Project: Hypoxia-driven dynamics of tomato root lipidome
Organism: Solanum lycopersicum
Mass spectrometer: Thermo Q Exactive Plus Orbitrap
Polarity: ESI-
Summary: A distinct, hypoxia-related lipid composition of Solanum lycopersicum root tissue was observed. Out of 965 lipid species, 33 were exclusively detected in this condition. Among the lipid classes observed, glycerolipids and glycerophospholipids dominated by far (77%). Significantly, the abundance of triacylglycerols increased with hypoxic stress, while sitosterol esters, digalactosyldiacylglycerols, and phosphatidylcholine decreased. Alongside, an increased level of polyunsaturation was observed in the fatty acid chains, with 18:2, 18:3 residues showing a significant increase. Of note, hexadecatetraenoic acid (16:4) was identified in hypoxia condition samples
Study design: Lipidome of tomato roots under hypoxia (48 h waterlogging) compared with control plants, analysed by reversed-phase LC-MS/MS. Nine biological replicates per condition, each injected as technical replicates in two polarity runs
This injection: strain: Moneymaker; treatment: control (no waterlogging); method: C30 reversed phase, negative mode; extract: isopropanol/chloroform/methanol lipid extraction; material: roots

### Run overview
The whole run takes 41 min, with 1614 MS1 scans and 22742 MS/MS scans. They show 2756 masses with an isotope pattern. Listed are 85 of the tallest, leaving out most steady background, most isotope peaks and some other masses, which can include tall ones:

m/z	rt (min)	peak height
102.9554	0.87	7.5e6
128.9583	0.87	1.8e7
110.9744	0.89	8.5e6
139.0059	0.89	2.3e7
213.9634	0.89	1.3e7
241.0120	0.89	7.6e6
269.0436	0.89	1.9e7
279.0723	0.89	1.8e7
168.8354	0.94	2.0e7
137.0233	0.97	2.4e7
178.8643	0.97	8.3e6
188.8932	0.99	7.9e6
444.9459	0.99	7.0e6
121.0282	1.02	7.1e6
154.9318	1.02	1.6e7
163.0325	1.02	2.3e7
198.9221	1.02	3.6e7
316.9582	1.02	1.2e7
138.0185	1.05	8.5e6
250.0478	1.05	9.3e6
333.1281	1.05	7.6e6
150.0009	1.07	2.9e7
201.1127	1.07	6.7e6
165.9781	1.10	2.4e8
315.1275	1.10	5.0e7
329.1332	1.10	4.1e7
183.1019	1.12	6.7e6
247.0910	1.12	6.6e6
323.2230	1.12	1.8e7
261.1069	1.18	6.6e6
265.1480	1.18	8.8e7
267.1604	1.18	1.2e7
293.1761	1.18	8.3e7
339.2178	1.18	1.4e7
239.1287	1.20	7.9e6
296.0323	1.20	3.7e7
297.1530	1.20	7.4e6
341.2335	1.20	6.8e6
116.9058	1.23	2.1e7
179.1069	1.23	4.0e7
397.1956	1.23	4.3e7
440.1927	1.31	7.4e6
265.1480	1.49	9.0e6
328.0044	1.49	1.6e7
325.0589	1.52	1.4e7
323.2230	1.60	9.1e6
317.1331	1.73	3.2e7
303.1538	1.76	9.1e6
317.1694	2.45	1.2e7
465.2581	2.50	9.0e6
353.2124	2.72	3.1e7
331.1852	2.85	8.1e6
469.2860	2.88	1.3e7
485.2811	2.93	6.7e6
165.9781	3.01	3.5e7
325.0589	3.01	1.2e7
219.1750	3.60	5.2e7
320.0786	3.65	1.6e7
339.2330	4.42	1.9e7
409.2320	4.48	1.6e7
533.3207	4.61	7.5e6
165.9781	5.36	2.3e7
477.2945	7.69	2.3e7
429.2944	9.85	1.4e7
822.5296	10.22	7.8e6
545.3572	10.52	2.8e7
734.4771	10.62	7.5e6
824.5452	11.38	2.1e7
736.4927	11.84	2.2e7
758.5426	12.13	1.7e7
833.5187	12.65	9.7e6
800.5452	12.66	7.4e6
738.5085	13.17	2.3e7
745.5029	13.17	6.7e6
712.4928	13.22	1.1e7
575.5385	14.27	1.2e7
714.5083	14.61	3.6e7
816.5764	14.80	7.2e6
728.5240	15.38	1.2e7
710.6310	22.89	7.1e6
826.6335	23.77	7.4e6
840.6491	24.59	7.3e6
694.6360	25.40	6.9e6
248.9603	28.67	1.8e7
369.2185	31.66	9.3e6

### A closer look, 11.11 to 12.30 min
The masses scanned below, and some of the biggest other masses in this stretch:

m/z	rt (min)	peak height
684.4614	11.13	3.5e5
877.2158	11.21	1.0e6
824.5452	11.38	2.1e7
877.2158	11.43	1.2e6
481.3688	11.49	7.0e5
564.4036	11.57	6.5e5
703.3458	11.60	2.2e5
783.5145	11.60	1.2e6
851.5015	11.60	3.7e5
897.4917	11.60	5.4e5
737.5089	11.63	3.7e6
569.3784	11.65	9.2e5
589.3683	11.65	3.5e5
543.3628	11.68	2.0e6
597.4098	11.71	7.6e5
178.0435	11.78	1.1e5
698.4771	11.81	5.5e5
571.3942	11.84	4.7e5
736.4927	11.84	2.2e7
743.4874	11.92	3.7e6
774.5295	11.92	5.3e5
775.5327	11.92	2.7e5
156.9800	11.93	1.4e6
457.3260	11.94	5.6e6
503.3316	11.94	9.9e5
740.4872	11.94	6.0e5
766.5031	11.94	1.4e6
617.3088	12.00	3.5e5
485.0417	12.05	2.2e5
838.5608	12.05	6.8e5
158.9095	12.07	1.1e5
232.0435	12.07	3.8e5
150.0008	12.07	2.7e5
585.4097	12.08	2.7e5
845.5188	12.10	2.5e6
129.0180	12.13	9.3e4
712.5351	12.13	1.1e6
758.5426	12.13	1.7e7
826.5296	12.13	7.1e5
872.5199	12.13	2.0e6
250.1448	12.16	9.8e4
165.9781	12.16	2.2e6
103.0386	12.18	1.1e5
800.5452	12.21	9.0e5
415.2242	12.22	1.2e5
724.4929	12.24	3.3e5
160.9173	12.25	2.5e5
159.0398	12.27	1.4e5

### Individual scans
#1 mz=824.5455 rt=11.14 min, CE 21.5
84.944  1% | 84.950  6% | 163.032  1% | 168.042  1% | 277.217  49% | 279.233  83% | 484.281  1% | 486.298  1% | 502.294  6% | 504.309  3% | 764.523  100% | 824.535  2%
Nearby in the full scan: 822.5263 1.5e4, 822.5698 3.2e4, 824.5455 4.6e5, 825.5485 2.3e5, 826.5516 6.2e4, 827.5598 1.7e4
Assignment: The fragments point to phosphatidylcholine: PC 18:2_18:3, C44H78NO8P, [M+HCOO]-.
Annotated peaks: 277.217 C18H29O2- | 279.233 C18H31O2- | 502.294 C25H45NO7P- | 764.523 C43H75NO8P- (C2H4O2 lost) | 824.535 C45H79NO10P- (precursor)

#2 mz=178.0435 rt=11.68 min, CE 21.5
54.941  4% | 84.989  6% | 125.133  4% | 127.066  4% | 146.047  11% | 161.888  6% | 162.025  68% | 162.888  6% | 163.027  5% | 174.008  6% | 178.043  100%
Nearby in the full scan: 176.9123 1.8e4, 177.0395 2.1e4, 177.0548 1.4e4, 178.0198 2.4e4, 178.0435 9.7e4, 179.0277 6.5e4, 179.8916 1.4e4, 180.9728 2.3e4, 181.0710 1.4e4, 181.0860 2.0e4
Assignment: No annotation.

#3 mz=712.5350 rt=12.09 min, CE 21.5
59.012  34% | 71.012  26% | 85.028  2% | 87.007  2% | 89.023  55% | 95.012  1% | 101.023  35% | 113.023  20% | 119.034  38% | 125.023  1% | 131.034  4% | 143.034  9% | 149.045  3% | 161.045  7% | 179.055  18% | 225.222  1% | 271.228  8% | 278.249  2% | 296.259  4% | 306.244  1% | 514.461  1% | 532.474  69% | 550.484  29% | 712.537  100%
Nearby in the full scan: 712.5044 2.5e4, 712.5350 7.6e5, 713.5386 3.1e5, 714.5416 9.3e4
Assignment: Ion formula C40H74NO9-; adduct and structure open.

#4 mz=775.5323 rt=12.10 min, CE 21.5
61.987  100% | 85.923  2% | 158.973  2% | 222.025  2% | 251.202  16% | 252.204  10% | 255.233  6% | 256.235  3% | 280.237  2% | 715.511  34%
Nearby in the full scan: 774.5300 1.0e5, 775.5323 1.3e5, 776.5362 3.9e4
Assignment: Ion formula C41H77NO10P-; adduct and structure open. The selected precursor is its M+1 isotope peak.

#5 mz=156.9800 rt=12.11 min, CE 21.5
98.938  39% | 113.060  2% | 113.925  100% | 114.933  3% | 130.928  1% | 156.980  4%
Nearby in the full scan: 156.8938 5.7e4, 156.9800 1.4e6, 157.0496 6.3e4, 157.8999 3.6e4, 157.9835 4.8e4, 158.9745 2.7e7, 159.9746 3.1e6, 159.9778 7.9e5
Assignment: Reads as inorganic or metal-containing ion.

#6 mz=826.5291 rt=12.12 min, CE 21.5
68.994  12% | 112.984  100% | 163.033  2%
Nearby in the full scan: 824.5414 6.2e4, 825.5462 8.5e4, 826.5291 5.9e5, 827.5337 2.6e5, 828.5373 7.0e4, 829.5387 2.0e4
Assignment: Elutes with scan 3, and the two masses fit one molecule, C40H75NO9, as [M-H]- there and [M+CF3COO]- here. That would make the ion C42H75F3NO11-.

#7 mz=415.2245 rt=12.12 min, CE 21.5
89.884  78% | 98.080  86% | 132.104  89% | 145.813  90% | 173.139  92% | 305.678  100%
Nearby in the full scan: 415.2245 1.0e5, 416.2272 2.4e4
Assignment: Best ion formula, uncertain: C23H31N2O5-. This scan alone may not settle the call. Some main peaks are unassigned, so the spectrum may be mixed.

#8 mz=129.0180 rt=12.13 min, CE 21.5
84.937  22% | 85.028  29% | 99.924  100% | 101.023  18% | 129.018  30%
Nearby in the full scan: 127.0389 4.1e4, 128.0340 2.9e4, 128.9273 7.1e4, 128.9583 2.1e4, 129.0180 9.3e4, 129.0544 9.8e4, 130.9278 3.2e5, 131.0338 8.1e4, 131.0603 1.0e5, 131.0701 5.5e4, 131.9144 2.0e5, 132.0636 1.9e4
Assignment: Reads as inorganic or metal-containing ion. The spectrum may be mixed.

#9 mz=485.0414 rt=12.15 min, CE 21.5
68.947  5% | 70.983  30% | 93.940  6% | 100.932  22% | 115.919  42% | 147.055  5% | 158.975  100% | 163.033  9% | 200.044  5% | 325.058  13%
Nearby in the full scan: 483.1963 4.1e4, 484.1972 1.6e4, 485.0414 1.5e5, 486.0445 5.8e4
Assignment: Reads as inorganic or metal-containing ion.

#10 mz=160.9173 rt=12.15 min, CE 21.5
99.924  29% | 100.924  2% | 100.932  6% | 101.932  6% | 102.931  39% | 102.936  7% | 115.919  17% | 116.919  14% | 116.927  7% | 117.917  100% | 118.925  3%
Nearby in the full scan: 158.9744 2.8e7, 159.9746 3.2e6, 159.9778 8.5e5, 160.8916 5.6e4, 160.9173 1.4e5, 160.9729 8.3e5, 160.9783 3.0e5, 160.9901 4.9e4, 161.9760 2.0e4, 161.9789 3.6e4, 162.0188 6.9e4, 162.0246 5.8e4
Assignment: Reads as inorganic or metal-containing ion. The spectrum may be mixed.

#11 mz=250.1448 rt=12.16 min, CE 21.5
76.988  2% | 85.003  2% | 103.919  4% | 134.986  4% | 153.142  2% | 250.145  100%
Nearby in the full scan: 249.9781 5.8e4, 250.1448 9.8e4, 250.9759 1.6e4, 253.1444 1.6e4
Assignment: Reads as inorganic or metal-containing ion. This scan alone may not settle the call.

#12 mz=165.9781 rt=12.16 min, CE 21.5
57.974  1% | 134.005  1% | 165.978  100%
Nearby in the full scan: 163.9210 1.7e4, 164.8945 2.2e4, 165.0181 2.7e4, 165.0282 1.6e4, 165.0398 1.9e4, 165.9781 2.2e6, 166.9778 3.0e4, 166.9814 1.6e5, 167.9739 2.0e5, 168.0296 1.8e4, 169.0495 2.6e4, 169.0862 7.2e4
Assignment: Reads as inorganic or metal-containing ion. This scan alone may not settle the call.

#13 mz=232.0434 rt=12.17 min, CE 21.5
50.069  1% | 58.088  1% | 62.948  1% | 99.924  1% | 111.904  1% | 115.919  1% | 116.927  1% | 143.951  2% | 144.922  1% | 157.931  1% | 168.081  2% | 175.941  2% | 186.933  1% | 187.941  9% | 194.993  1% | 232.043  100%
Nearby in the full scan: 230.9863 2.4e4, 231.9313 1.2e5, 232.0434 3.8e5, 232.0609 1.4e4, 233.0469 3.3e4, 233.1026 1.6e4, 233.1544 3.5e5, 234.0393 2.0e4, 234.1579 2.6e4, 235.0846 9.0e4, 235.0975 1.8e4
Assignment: Reads as inorganic or metal-containing ion.

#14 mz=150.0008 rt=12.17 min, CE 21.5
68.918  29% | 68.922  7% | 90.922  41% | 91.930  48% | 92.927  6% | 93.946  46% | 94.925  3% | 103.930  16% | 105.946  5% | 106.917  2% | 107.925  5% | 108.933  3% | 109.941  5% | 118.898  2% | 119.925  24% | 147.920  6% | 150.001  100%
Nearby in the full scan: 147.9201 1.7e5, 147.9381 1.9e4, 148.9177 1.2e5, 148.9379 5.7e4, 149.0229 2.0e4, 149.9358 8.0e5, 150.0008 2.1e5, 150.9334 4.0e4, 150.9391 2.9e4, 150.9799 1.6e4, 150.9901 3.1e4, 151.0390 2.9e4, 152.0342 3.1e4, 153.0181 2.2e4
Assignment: Reads as inorganic or metal-containing ion. The spectrum may be mixed.

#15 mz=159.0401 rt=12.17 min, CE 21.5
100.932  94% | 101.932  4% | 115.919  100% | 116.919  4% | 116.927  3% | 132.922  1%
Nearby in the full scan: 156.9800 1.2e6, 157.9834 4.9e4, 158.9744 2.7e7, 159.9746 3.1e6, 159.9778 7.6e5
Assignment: Reads as inorganic or metal-containing ion. The spectrum may be mixed.

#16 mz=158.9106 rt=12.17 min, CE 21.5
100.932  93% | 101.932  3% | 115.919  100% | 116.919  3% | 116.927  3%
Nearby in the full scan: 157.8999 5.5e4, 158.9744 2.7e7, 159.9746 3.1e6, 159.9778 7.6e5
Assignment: Reads as inorganic or metal-containing ion. The spectrum may be mixed.

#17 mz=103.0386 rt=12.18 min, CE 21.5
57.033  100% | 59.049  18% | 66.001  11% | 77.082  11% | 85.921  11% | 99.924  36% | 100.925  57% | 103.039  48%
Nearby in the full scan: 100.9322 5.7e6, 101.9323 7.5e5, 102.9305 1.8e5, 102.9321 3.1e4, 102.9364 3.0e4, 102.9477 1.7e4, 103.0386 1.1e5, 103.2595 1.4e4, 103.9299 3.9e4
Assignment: Mass differences fit CH2O2 to 57.033. The spectrum may be mixed.

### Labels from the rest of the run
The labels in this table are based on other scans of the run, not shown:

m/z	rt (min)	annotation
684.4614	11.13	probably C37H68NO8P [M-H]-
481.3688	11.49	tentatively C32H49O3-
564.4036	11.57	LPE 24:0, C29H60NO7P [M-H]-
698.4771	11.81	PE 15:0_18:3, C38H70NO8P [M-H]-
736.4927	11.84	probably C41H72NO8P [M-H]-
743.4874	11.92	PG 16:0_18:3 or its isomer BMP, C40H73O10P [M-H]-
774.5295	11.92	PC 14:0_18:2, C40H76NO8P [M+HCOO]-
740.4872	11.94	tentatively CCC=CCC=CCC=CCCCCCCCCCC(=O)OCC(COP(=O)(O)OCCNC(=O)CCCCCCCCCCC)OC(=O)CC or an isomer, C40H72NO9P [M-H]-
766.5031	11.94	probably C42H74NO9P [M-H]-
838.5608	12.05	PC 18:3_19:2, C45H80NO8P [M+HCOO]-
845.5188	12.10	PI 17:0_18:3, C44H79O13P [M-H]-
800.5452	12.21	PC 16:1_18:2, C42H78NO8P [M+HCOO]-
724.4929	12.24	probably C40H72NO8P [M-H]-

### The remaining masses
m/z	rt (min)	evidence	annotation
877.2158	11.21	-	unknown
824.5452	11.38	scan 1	PC 18:2_18:3, C44H78NO8P [M+HCOO]-
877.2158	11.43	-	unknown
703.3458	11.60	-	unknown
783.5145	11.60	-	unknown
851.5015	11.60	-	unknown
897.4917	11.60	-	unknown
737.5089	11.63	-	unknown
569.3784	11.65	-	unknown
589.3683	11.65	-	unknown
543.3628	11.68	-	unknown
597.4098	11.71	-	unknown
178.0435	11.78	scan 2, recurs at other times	unknown (perhaps background, or a peak's tail)
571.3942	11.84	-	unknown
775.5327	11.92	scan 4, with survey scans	probably an isotope peak of 774.5295
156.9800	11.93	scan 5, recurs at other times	probably an inorganic or metal-containing ion (perhaps background, or a peak's tail)
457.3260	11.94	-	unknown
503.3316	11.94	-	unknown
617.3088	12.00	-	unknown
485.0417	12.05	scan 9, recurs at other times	probably an inorganic or metal-containing ion (perhaps background, or a peak's tail)
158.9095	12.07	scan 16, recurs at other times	probably an inorganic or metal-containing ion (perhaps background, or a peak's tail)
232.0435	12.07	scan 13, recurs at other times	probably an inorganic or metal-containing ion (perhaps background, or a peak's tail)
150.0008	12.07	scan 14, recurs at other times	probably an inorganic or metal-containing ion (perhaps background, or a peak's tail)
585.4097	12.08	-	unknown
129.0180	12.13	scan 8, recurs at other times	probably an inorganic or metal-containing ion (perhaps background, or a peak's tail)
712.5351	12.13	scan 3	probably C40H74NO9-, which with 758.5426 and 826.5296 fits [M-H]- of C40H75NO9
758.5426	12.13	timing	probably [M+HCOO]- of the molecule that gives 712.5351 (C40H75NO9)
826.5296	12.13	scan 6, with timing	probably [M+CF3COO]- of the molecule that gives 712.5351 (C40H75NO9)
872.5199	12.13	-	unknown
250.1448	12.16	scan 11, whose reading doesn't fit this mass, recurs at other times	unknown (perhaps background, or a peak's tail)
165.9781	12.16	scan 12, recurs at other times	probably an inorganic or metal-containing ion (perhaps background, or a peak's tail)
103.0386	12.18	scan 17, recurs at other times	unknown (perhaps background, or a peak's tail)
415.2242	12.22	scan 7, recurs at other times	tentatively C23H31N2O5- (the spectrum may be mixed) (perhaps background, or a peak's tail)
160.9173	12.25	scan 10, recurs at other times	probably an inorganic or metal-containing ion (perhaps background, or a peak's tail)
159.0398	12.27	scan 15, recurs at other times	probably an inorganic or metal-containing ion (perhaps background, or a peak's tail)

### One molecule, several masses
- At 12.13 min, 3 masses probably come from one molecule, C40H75NO9: 712.5351 [M-H]-, 758.5426 [M+HCOO]- and 826.5296 [M+CF3COO]-.